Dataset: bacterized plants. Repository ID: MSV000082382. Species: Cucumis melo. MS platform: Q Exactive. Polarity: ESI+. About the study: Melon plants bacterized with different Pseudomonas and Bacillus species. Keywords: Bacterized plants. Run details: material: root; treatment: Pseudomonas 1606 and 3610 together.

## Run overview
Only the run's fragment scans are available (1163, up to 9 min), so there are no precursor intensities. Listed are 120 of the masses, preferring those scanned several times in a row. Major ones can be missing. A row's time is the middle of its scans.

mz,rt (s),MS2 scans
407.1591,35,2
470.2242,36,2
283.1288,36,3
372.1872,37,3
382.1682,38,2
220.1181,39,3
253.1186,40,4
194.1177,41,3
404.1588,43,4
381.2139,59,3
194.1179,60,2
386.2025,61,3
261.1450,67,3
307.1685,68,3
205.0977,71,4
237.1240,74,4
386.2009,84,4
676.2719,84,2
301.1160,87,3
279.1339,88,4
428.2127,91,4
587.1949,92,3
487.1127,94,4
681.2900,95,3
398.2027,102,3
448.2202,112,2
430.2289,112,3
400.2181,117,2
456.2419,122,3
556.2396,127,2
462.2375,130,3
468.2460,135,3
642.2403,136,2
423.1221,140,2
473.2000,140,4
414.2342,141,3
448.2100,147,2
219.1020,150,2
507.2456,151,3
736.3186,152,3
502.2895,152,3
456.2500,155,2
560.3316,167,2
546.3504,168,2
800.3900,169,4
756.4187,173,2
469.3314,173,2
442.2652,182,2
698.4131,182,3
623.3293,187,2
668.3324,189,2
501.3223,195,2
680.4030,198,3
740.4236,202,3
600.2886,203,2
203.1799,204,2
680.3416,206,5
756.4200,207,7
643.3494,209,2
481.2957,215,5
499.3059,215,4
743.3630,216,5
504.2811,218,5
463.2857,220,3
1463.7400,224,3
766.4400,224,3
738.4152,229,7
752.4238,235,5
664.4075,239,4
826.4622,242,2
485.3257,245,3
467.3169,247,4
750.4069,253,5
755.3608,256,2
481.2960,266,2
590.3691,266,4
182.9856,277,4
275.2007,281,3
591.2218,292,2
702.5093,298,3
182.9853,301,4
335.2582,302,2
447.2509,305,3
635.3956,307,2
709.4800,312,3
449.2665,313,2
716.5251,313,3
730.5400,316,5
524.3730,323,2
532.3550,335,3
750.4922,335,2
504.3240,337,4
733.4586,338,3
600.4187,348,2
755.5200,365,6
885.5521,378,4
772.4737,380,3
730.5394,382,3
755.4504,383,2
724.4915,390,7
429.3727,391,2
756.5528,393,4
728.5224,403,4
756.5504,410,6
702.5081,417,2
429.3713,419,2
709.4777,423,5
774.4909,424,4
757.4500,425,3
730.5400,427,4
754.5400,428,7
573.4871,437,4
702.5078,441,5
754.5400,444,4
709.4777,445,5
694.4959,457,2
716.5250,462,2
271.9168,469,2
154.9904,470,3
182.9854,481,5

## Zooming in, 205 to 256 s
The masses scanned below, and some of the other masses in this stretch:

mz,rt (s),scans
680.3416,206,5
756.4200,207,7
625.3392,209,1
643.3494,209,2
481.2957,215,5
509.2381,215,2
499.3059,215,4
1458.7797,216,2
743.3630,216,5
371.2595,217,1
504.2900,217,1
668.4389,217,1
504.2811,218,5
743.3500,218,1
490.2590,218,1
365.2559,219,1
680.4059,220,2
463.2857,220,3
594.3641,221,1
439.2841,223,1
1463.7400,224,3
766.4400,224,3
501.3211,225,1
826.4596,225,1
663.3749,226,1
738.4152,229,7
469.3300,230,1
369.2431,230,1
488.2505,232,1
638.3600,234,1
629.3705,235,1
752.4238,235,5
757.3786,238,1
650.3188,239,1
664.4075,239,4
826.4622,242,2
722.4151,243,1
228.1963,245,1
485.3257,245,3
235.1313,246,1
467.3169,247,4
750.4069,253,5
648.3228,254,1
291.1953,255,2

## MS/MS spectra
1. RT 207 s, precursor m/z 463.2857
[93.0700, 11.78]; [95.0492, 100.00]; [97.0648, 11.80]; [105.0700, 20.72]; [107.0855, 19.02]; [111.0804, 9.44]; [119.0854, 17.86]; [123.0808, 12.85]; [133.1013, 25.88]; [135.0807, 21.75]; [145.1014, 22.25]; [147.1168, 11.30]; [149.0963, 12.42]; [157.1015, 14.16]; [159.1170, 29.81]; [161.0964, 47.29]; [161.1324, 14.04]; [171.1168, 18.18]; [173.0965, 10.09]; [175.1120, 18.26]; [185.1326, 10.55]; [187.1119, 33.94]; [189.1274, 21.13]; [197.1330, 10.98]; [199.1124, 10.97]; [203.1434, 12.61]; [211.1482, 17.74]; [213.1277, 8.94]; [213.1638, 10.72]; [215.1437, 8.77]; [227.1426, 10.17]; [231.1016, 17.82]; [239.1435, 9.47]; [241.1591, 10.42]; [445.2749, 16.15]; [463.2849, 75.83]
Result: The ion is C30H39O4+.
Assigned peaks:
- 93.0700 C7H9+
- 95.0492 C6H7O+
- 97.0648 C6H9O+
- 105.0700 C8H9+
- 107.0855 C8H11+
- 111.0804 C7H11O+
- 119.0854 C9H11+
- 123.0808 C8H11O+
- 133.1013 C10H13+
- 135.0807 C9H11O+
- 145.1014 C11H13+
- 147.1168 C11H15+
- 149.0963 C10H13O+
- 157.1015 C12H13+
- 159.1170 C12H15+
- 161.0964 C11H13O+
- 161.1324 C12H17+
- 171.1168 C13H15+
- 173.0965 C12H13O+
- 175.1120 C12H15O+
- 185.1326 C14H17+
- 187.1119 C13H15O+
- 189.1274 C13H17O+
- 197.1330 C15H17+
- 199.1124 C14H15O+
- 203.1434 C14H19O+
- 211.1482 C16H19+
- 213.1277 C15H17O+
- 213.1638 C16H21+
- 215.1437 C15H19O+
- 227.1426 C16H19O+
- 231.1016 C14H15O3+
- 239.1435 C17H19O+
- 241.1591 C17H21O+
- 445.2749 C30H37O3+ (loss of H2O)
- 463.2849 C30H39O4+ (precursor)

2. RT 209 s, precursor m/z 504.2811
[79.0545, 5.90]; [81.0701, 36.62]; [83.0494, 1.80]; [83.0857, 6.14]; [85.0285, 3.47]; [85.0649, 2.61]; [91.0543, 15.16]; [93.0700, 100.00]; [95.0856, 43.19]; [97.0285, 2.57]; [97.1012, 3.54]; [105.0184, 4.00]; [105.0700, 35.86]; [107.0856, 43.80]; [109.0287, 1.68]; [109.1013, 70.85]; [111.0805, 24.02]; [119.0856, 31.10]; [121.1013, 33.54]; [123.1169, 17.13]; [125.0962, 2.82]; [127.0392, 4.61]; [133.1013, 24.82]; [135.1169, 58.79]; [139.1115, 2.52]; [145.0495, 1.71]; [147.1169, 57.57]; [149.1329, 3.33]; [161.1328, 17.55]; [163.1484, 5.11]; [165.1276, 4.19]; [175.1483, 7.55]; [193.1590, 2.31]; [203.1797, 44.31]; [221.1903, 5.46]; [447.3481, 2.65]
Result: Likely formula C24H38O10 ([M+NH4]+, ion C24H42NO10+). Likely class: Prenol lipids.
Assigned peaks:
- 79.0545 C6H7+
- 81.0701 C6H9+
- 83.0857 C6H11+
- 91.0543 C7H7+
- 93.0700 C7H9+
- 95.0856 C7H11+
- 105.0184 C3H5O4+
- 105.0700 C8H9+
- 107.0856 C8H11+
- 109.1013 C8H13+
- 111.0805 C7H11O+
- 119.0856 C9H11+
- 121.1013 C9H13+
- 123.1169 C9H15+
- 127.0392 C6H7O3+
- 133.1013 C10H13+
- 135.1169 C10H15+
- 147.1169 C11H15+
- 161.1328 C12H17+
- 163.1484 C12H19+
- 165.1276 C11H17O+
- 175.1483 C13H19+
- 203.1797 C15H23+
- 221.1903 C15H25O+

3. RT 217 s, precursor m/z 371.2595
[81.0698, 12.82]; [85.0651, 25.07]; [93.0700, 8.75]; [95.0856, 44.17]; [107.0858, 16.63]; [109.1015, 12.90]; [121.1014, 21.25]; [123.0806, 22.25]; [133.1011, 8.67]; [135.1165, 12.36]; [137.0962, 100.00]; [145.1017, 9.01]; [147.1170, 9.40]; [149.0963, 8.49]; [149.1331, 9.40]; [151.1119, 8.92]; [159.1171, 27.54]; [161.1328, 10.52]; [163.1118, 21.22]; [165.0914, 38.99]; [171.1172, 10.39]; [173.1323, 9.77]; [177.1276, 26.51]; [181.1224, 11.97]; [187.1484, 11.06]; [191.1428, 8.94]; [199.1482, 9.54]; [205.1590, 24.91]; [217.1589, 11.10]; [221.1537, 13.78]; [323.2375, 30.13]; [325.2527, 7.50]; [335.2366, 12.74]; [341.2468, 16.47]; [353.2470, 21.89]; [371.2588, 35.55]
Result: The ion is C24H35O3+. Likely class: Steroids and steroid derivatives.
Assigned peaks:
- 81.0698 C6H9+
- 85.0651 C5H9O+
- 93.0700 C7H9+
- 95.0856 C7H11+
- 107.0858 C8H11+
- 109.1015 C8H13+
- 121.1014 C9H13+
- 123.0806 C8H11O+
- 133.1011 C10H13+
- 135.1165 C10H15+
- 137.0962 C9H13O+
- 145.1017 C11H13+
- 147.1170 C11H15+
- 149.0963 C10H13O+
- 149.1331 C11H17+
- 151.1119 C10H15O+
- 159.1171 C12H15+
- 161.1328 C12H17+
- 163.1118 C11H15O+
- 165.0914 C10H13O2+
- 171.1172 C13H15+
- 173.1323 C13H17+
- 177.1276 C12H17O+
- 181.1224 C11H17O2+
- 187.1484 C14H19+
- 191.1428 C13H19O+
- 199.1482 C15H19+
- 205.1590 C14H21O+
- 217.1589 C15H21O+
- 221.1537 C14H21O2+
- 323.2375 C23H31O+ (loss of CH4O2)
- 325.2527 C23H33O+ (loss of CH2O2)
- 335.2366 C24H31O+ (loss of 2 H2O)
- 341.2468 C23H33O2+ (loss of CH2O)
- 353.2470 C24H33O2+ (loss of H2O)
- 371.2588 C24H35O3+ (precursor)

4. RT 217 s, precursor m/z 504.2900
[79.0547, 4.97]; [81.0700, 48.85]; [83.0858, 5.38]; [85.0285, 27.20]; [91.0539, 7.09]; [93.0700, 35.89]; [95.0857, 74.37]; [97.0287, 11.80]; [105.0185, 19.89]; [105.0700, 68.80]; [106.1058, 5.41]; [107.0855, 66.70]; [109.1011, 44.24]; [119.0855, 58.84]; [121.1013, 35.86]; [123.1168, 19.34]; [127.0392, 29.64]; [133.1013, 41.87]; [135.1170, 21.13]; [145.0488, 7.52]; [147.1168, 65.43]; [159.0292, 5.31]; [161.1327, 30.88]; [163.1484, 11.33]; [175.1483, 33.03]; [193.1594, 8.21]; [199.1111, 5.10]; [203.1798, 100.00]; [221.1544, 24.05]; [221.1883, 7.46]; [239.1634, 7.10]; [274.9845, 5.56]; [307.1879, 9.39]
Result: Small ions: 163.1484 C12H19+, 161.1327 C12H17+, 147.1168 C11H15+, 135.1170 C10H15+, 133.1013 C10H13+, 127.0392 C6H7O3+, 123.1168 C9H15+, 121.1013 C9H13+, 119.0855 C9H11+, 109.1011 C8H13+, 107.0855 C8H11+, 105.0700 C8H9+, 105.0185 C3H5O4+, 97.0287 C5H5O2+, 95.0857 C7H11+, 93.0700 C7H9+, 91.0539 C7H7+, 85.0285 C4H5O2+, 83.0858 C6H11+, 81.0700 C6H9+. Tentative formulas, best first: C27H42N3O4S+, score 0.09. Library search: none.

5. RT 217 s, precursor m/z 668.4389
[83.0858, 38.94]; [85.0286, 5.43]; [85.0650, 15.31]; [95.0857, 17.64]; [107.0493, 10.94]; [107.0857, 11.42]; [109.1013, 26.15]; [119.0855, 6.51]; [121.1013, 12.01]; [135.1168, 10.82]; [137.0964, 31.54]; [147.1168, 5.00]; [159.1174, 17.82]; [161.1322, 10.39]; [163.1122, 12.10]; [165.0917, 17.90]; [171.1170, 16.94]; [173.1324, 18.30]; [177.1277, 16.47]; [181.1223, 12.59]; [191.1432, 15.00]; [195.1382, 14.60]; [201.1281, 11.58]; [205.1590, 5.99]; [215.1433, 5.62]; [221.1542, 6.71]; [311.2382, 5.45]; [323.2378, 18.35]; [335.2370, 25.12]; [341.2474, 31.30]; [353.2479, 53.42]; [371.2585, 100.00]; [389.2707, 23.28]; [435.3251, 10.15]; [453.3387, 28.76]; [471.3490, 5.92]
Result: Likely formula C36H58O10 ([M+NH4]+, ion C36H62NO10+).
Assigned peaks:
- 83.0858 C6H11+
- 85.0286 C4H5O2+
- 85.0650 C5H9O+
- 95.0857 C7H11+
- 107.0493 C7H7O+
- 107.0857 C8H11+
- 109.1013 C8H13+
- 119.0855 C9H11+
- 121.1013 C9H13+
- 135.1168 C10H15+
- 137.0964 C9H13O+
- 147.1168 C11H15+
- 159.1174 C12H15+
- 161.1322 C12H17+
- 163.1122 C11H15O+
- 165.0917 C10H13O2+
- 171.1170 C13H15+
- 173.1324 C13H17+
- 177.1277 C12H17O+
- 181.1223 C11H17O2+
- 191.1432 C13H19O+
- 195.1382 C12H19O2+
- 201.1281 C14H17O+
- 205.1590 C14H21O+
- 215.1433 C15H19O+
- 221.1542 C14H21O2+
- 311.2382 C22H31O+
- 323.2378 C23H31O+
- 335.2370 C24H31O+
- 341.2474 C23H33O2+
- 353.2479 C24H33O2+
- 371.2585 C24H35O3+
- 389.2707 C24H37O4+
- 471.3490 C30H47O4+

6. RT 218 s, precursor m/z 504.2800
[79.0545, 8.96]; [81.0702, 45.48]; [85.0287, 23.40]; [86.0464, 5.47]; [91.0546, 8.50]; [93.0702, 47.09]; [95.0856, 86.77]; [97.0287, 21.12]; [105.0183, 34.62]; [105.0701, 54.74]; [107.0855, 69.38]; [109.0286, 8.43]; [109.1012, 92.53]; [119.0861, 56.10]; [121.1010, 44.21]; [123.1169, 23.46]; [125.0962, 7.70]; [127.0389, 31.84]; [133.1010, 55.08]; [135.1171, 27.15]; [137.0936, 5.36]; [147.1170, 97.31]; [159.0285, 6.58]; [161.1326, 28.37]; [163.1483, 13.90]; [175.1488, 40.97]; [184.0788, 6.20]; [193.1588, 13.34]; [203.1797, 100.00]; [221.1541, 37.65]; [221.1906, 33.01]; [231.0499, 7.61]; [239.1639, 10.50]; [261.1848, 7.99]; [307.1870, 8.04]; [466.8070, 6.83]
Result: Likely formula C24H38O10 ([M+NH4]+, ion C24H42NO10+). Likely class: Prenol lipids.
Assigned peaks:
- 79.0545 C6H7+
- 81.0702 C6H9+
- 85.0287 C4H5O2+
- 91.0546 C7H7+
- 93.0702 C7H9+
- 95.0856 C7H11+
- 97.0287 C5H5O2+
- 105.0183 C3H5O4+
- 105.0701 C8H9+
- 107.0855 C8H11+
- 109.0286 C6H5O2+
- 109.1012 C8H13+
- 119.0861 C9H11+
- 121.1010 C9H13+
- 123.1169 C9H15+
- 125.0962 C8H13O+
- 127.0389 C6H7O3+
- 133.1010 C10H13+
- 135.1171 C10H15+
- 147.1170 C11H15+
- 159.0285 C6H7O5+
- 161.1326 C12H17+
- 163.1483 C12H19+
- 175.1488 C13H19+
- 193.1588 C13H21O+
- 203.1797 C15H23+
- 221.1541 C14H21O2+
- 221.1906 C15H25O+
- 231.0499 C9H11O7+
- 239.1639 C14H23O3+
- 261.1848 C17H25O2+

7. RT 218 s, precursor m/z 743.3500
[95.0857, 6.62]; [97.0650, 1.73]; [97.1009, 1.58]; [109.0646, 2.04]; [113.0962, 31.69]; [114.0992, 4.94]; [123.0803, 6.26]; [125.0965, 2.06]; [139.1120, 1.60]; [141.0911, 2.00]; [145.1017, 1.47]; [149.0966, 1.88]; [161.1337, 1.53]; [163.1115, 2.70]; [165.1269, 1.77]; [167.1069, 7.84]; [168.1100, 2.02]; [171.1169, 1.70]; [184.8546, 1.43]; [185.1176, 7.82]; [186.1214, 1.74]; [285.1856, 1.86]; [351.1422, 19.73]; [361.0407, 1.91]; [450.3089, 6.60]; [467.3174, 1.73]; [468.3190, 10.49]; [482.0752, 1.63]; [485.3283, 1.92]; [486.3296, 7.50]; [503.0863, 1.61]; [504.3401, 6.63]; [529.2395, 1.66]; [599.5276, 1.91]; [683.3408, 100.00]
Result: Small ions: 113.0962 C7H13O+, 95.0857 C7H11+. Formula: undetermined. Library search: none.

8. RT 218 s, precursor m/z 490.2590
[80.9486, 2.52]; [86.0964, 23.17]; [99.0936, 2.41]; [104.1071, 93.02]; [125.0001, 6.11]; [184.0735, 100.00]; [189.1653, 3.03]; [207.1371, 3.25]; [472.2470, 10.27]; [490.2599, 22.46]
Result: Precursor loses H2O to 472.2470. Small ions: 104.1071 C5H14NO+, 86.0964 C5H12N+. Possible markers: 104.1071 (choline). Formula: undetermined. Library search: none.

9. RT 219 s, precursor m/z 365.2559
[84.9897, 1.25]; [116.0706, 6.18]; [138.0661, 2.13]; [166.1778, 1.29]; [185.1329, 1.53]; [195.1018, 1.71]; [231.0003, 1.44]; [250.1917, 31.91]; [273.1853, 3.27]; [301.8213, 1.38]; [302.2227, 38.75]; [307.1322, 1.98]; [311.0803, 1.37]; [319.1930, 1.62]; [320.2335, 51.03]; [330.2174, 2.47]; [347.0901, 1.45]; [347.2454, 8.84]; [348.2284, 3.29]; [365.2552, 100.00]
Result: Likely formula C19H32N4O3 ([M+H]+, ion C19H33N4O3+).
Assigned peaks:
- 116.0706 C5H10NO2+
- 138.0661 C6H8N3O+
- 250.1917 C14H24N3O+
- 302.2227 C18H28N3O+ (loss of CH5NO2)
- 320.2335 C18H30N3O2+ (loss of CH3NO)
- 330.2174 C19H28N3O2+ (loss of H2O + NH3)
- 347.2454 C19H31N4O2+ (loss of H2O)
- 348.2284 C19H30N3O3+ (loss of NH3)
- 365.2552 C19H33N4O3+ (precursor)
Candidates for C19H32N4O3 [M+H]+, with the chance of each:
- NC(CCCNc1nc2c(c(=O)[nH]1)CCCCCCCCCC2)C(=O)O (in silico), p=0.12
- something else, p=0.88

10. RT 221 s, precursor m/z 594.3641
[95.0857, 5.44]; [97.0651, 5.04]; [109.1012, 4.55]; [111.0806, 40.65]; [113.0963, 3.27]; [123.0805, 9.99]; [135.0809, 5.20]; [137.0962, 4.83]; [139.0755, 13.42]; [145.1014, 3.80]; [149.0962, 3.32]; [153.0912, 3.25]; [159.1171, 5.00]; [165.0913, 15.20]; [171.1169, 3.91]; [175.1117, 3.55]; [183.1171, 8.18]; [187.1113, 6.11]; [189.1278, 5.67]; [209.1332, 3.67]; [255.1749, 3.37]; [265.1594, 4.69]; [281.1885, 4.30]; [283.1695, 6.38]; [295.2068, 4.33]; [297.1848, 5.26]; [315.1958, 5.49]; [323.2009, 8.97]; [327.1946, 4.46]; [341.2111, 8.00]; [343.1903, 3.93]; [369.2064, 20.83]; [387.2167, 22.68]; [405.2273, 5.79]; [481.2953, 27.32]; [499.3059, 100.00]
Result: [M+NH4]+ of C32H48O9; a weak lead is CC(=O)OC(C)(C)C=CC(=O)C(C)(O)C1C(O)CC2(C)C3C(O)C=C4C(CC(O)C(O)C4(C)C)C3(C)C(=O)CC12C or something close to it. Likely class: Steroids and steroid derivatives.
Assigned peaks:
- 95.0857 C7H11+
- 97.0651 C6H9O+
- 109.1012 C8H13+
- 111.0806 C7H11O+
- 123.0805 C8H11O+
- 135.0809 C9H11O+
- 137.0962 C9H13O+
- 139.0755 C8H11O2+
- 159.1171 C12H15+
- 165.0913 C10H13O2+
- 183.1171 C14H15+
- 187.1113 C13H15O+
- 189.1278 C13H17O+
- 265.1594 C19H21O+
- 283.1695 C19H23O2+
- 295.2068 C21H27O+
- 297.1848 C20H25O2+
- 315.1958 C20H27O3+
- 323.2009 C22H27O2+
- 327.1946 C21H27O3+
- 341.2111 C22H29O3+
- 387.2167 C23H31O5+
- 405.2273 C23H33O6+
- 481.2953 C30H41O5+
- 499.3059 C30H43O6+
Candidates for C32H48O9 [M+NH4]+, with the chance of each:
- CC(=O)OC(C)(C)C=CC(=O)C(C)(O)C1C(O)CC2(C)C3C(O)C=C4C(CC(O)C(O)C4(C)C)C3(C)C(=O)CC12C, p=0.34
- CC(=O)OC1C(C(C)(O)C(=O)C=CC(C)(C)O)C2(C)CC(=O)C3(C)C4CC(O)C(O)C(C)(C)C4=CCC3C2(C)C1O, p=0.05
- CC(=O)OC(C)(C)C=CC(=O)C(C)(O)C1C(O)CC2(C)C3CC=C(C(C)C)C(CC(=O)CO)C3(CO)C(=O)CC12C, p=0.04
- CC(=O)OC1C(O)C(C(C)(O)C(=O)C=CC(C)(C)O)C2(C)CC(=O)C3(C)C4CC(O)C(O)C(C)(C)C4=CCC3C12C, p=0.04
- something else, p=0.53

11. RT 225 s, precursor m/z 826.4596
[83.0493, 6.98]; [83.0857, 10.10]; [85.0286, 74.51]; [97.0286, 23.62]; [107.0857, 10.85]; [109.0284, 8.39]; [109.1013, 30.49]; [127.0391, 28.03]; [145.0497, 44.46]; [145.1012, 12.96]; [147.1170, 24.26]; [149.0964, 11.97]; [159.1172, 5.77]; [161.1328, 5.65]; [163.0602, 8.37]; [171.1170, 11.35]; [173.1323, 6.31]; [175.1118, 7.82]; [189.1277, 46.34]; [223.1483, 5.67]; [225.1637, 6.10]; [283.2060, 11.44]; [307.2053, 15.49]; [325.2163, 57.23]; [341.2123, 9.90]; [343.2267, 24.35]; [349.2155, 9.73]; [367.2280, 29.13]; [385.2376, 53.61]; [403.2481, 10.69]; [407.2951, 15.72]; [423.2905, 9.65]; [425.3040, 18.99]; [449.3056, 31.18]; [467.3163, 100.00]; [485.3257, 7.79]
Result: Likely formula C42H64O15 ([M+NH4]+, ion C42H68NO15+). Likely class: Steroids and steroid derivatives.
Assigned peaks:
- 83.0493 C5H7O+
- 83.0857 C6H11+
- 85.0286 C4H5O2+
- 97.0286 C5H5O2+
- 107.0857 C8H11+
- 109.0284 C6H5O2+
- 109.1013 C8H13+
- 127.0391 C6H7O3+
- 145.0497 C6H9O4+
- 145.1012 C11H13+
- 147.1170 C11H15+
- 149.0964 C10H13O+
- 159.1172 C12H15+
- 161.1328 C12H17+
- 163.0602 C6H11O5+
- 171.1170 C13H15+
- 173.1323 C13H17+
- 175.1118 C12H15O+
- 189.1277 C13H17O+
- 223.1483 C17H19+
- 225.1637 C17H21+
- 283.2060 C20H27O+
- 307.2053 C22H27O+
- 325.2163 C22H29O2+
- 341.2123 C22H29O3+
- 343.2267 C22H31O3+
- 349.2155 C24H29O2+
- 367.2280 C24H31O3+
- 385.2376 C24H33O4+
- 403.2481 C24H35O5+
- 407.2951 C28H39O2+
- 423.2905 C28H39O3+
- 425.3040 C28H41O3+
- 449.3056 C30H41O3+
- 467.3163 C30H43O4+
- 485.3257 C30H45O5+

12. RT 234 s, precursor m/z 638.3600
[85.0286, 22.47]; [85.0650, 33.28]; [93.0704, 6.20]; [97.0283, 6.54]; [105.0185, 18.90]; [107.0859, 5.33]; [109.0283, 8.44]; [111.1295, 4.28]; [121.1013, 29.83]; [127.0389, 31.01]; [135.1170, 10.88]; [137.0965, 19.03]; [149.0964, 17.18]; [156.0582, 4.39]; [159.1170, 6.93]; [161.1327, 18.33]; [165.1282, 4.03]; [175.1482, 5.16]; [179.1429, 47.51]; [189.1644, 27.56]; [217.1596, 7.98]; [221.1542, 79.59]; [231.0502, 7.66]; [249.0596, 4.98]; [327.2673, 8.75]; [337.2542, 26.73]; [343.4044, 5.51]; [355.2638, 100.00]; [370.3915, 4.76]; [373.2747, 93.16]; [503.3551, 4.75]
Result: Small ions: 161.1327 C12H17+, 159.1170 C12H15+, 149.0964 C10H13O+, 137.0965 C9H13O+, 135.1170 C10H15+, 121.1013 C9H13+, 107.0859 C8H11+, 105.0185 C3H5O4+, 93.0704 C7H9+, 85.0650 C5H9O+, 85.0286 C4H5O2+. Formula: undetermined. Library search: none.

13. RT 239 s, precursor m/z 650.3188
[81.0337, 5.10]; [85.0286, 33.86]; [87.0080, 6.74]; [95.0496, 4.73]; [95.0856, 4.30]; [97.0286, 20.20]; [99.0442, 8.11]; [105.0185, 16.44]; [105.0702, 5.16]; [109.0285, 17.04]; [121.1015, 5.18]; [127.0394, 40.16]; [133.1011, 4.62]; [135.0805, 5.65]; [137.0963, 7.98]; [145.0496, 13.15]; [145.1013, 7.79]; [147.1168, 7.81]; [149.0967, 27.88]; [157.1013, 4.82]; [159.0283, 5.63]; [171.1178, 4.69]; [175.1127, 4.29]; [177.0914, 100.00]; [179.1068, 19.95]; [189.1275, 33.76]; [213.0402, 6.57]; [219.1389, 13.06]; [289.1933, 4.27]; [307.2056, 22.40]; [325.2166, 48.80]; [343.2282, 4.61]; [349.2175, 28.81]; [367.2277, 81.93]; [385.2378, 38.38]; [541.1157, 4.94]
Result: Likely formula C33H44O12 ([M+NH4]+, ion C33H48NO12+). Likely class: Steroids and steroid derivatives.
Assigned peaks:
- 81.0337 C5H5O+
- 85.0286 C4H5O2+
- 87.0080 C3H3O3+
- 95.0496 C6H7O+
- 95.0856 C7H11+
- 97.0286 C5H5O2+
- 99.0442 C5H7O2+
- 105.0185 C3H5O4+
- 105.0702 C8H9+
- 109.0285 C6H5O2+
- 121.1015 C9H13+
- 127.0394 C6H7O3+
- 133.1011 C10H13+
- 135.0805 C9H11O+
- 137.0963 C9H13O+
- 145.0496 C6H9O4+
- 145.1013 C11H13+
- 147.1168 C11H15+
- 149.0967 C10H13O+
- 157.1013 C12H13+
- 159.0283 C6H7O5+
- 171.1178 C13H15+
- 175.1127 C12H15O+
- 177.0914 C11H13O2+
- 179.1068 C11H15O2+
- 189.1275 C13H17O+
- 213.0402 C9H9O6+
- 219.1389 C14H19O2+
- 307.2056 C22H27O+
- 325.2166 C22H29O2+
- 343.2282 C22H31O3+
- 349.2175 C24H29O2+
- 367.2277 C24H31O3+
- 385.2378 C24H33O4+

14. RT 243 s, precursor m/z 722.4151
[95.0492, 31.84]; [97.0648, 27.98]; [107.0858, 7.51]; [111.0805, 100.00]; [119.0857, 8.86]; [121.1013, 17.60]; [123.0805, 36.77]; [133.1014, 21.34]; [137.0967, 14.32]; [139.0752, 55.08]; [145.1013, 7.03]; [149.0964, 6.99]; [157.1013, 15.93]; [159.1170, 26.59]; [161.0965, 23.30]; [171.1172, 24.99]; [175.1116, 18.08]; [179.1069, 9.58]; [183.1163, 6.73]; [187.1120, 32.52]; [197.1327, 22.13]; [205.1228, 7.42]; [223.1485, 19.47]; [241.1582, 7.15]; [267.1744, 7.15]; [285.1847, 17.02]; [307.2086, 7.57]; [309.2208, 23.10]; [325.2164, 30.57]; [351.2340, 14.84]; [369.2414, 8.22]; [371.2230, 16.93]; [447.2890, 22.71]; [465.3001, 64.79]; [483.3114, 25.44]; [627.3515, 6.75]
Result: Likely formula C38H56O12 ([M+NH4]+, ion C38H60NO12+). Likely class: Steroids and steroid derivatives.
Assigned peaks:
- 95.0492 C6H7O+
- 97.0648 C6H9O+
- 107.0858 C8H11+
- 111.0805 C7H11O+
- 119.0857 C9H11+
- 121.1013 C9H13+
- 123.0805 C8H11O+
- 133.1014 C10H13+
- 137.0967 C9H13O+
- 139.0752 C8H11O2+
- 145.1013 C11H13+
- 149.0964 C10H13O+
- 157.1013 C12H13+
- 159.1170 C12H15+
- 161.0965 C11H13O+
- 171.1172 C13H15+
- 175.1116 C12H15O+
- 179.1069 C11H15O2+
- 183.1163 C14H15+
- 187.1120 C13H15O+
- 197.1327 C15H17+
- 205.1228 C13H17O2+
- 223.1485 C17H19+
- 241.1582 C17H21O+
- 267.1744 C19H23O+
- 285.1847 C19H25O2+
- 309.2208 C22H29O+
- 325.2164 C22H29O2+
- 351.2340 C24H31O2+
- 369.2414 C24H33O3+
- 371.2230 C23H31O4+
- 465.3001 C30H41O4+
- 483.3114 C30H43O5+
- 627.3515 C36H51O9+

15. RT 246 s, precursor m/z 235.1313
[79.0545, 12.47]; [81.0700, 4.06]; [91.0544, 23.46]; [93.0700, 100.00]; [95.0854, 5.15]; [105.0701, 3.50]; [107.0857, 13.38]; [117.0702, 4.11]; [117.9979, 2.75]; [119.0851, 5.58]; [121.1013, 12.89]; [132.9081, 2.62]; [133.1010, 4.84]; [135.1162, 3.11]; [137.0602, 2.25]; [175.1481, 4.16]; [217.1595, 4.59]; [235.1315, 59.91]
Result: The ion is C12H20NaO3+. Another ion of the same compound would help confirm this.
Assigned peaks:
- 79.0545 C6H7+
- 81.0700 C6H9+
- 91.0544 C7H7+
- 93.0700 C7H9+
- 95.0854 C7H11+
- 107.0857 C8H11+
- 117.0702 C9H9+
- 119.0851 C9H11+
- 121.1013 C9H13+
- 133.1010 C10H13+
- 235.1315 C12H20NaO3+ (precursor)

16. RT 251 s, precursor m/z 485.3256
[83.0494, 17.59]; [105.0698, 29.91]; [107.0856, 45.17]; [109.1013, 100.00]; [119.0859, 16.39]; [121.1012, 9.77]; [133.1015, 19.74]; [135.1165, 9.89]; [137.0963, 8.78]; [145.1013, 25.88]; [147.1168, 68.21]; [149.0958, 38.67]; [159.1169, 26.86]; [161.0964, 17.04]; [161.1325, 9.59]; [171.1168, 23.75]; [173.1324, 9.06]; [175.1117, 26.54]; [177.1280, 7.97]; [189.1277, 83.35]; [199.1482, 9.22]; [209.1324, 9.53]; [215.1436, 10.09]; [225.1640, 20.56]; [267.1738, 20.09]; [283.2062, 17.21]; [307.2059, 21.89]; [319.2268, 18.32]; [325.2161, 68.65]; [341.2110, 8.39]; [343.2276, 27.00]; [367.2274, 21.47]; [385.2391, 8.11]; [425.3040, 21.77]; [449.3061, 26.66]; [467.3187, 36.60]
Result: The ion is C30H45O5+. Likely class: Steroids and steroid derivatives.
Assigned peaks:
- 83.0494 C5H7O+
- 105.0698 C8H9+
- 107.0856 C8H11+
- 109.1013 C8H13+
- 119.0859 C9H11+
- 121.1012 C9H13+
- 133.1015 C10H13+
- 135.1165 C10H15+
- 137.0963 C9H13O+
- 145.1013 C11H13+
- 147.1168 C11H15+
- 149.0958 C10H13O+
- 159.1169 C12H15+
- 161.0964 C11H13O+
- 161.1325 C12H17+
- 171.1168 C13H15+
- 173.1324 C13H17+
- 175.1117 C12H15O+
- 177.1280 C12H17O+
- 189.1277 C13H17O+
- 199.1482 C15H19+
- 209.1324 C16H17+
- 215.1436 C15H19O+
- 225.1640 C17H21+
- 267.1738 C19H23O+
- 283.2062 C20H27O+
- 307.2059 C22H27O+
- 319.2268 C20H31O3+
- 325.2161 C22H29O2+
- 341.2110 C22H29O3+
- 343.2276 C22H31O3+
- 367.2274 C24H31O3+
- 385.2391 C24H33O4+
- 425.3040 C28H41O3+ (loss of C2H4O2)
- 449.3061 C30H41O3+ (loss of 2 H2O)

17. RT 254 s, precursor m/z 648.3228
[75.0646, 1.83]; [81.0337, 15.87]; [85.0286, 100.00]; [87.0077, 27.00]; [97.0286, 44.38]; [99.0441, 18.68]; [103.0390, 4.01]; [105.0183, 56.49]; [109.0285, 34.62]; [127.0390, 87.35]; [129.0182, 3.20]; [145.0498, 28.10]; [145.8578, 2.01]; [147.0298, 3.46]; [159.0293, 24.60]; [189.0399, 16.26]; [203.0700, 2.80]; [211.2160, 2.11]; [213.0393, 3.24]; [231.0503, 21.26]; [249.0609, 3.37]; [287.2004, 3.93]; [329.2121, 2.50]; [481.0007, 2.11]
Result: Likely formula C30H46O14 ([M+NH4]+, ion C30H50NO14+).
Assigned peaks:
- 81.0337 C5H5O+
- 85.0286 C4H5O2+
- 87.0077 C3H3O3+
- 97.0286 C5H5O2+
- 99.0441 C5H7O2+
- 103.0390 C4H7O3+
- 105.0183 C3H5O4+
- 109.0285 C6H5O2+
- 127.0390 C6H7O3+
- 145.0498 C6H9O4+
- 159.0293 C6H7O5+
- 189.0399 C7H9O6+
- 231.0503 C9H11O7+

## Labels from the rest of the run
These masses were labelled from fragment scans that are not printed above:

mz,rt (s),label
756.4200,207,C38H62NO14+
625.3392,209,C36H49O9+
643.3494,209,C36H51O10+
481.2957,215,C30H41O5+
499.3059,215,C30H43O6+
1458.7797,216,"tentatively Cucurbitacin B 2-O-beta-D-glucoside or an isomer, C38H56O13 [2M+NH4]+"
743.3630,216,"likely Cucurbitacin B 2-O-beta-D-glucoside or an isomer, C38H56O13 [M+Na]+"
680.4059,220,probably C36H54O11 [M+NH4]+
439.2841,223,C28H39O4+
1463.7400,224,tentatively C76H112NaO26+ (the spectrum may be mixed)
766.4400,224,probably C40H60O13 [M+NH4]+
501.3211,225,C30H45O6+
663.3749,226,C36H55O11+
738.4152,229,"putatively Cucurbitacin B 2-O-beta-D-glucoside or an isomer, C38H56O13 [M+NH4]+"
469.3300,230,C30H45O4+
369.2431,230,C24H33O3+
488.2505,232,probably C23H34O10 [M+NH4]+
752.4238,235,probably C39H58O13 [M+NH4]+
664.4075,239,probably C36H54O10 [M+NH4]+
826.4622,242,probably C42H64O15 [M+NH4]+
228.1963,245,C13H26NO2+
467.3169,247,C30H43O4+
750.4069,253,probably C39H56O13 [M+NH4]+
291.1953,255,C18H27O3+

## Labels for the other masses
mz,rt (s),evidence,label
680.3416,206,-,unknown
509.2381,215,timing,probably [M+Na]+ of the molecule that gives 504.2811 (C24H38O10)
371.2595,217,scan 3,C24H35O3+
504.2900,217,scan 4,unknown
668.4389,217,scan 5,probably C36H58O10 [M+NH4]+
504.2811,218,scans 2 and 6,probably C24H38O10 [M+NH4]+
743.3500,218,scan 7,unknown
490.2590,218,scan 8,unknown
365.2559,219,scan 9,probably C19H32N4O3 [M+H]+
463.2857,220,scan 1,C30H39O4+
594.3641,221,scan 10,"tentatively CC(=O)OC(C)(C)C=CC(=O)C(C)(O)C1C(O)CC2(C)C3C(O)C=C4C(CC(O)C(O)C4(C)C)C3(C)C(=O)CC12C or an isomer, C32H48O9 [M+NH4]+"
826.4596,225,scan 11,probably C42H64O15 [M+NH4]+
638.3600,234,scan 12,unknown
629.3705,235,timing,probably [M+H-H2O]+ of the molecule that gives 664.4075 (C36H54O10)
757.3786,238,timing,probably [M+Na]+ of the molecule that gives 752.4238 (C39H58O13)
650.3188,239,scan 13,probably C33H44O12 [M+NH4]+
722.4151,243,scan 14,probably C38H56O12 [M+NH4]+
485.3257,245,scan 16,C30H45O5+
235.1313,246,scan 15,probably C12H20NaO3+
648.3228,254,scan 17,probably C30H46O14 [M+NH4]+

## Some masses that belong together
- At 218 s, 2 masses probably come from one molecule, C24H38O10: 504.2811 [M+NH4]+ and 509.2381 [M+Na]+.
- At 235 s, 2 masses probably come from one molecule, C39H58O13: 752.4238 [M+NH4]+ and 757.3786 [M+Na]+.
- At 239 s, 2 masses probably come from one molecule, C36H54O10: 664.4075 [M+NH4]+ and 629.3705 [M+H-H2O]+.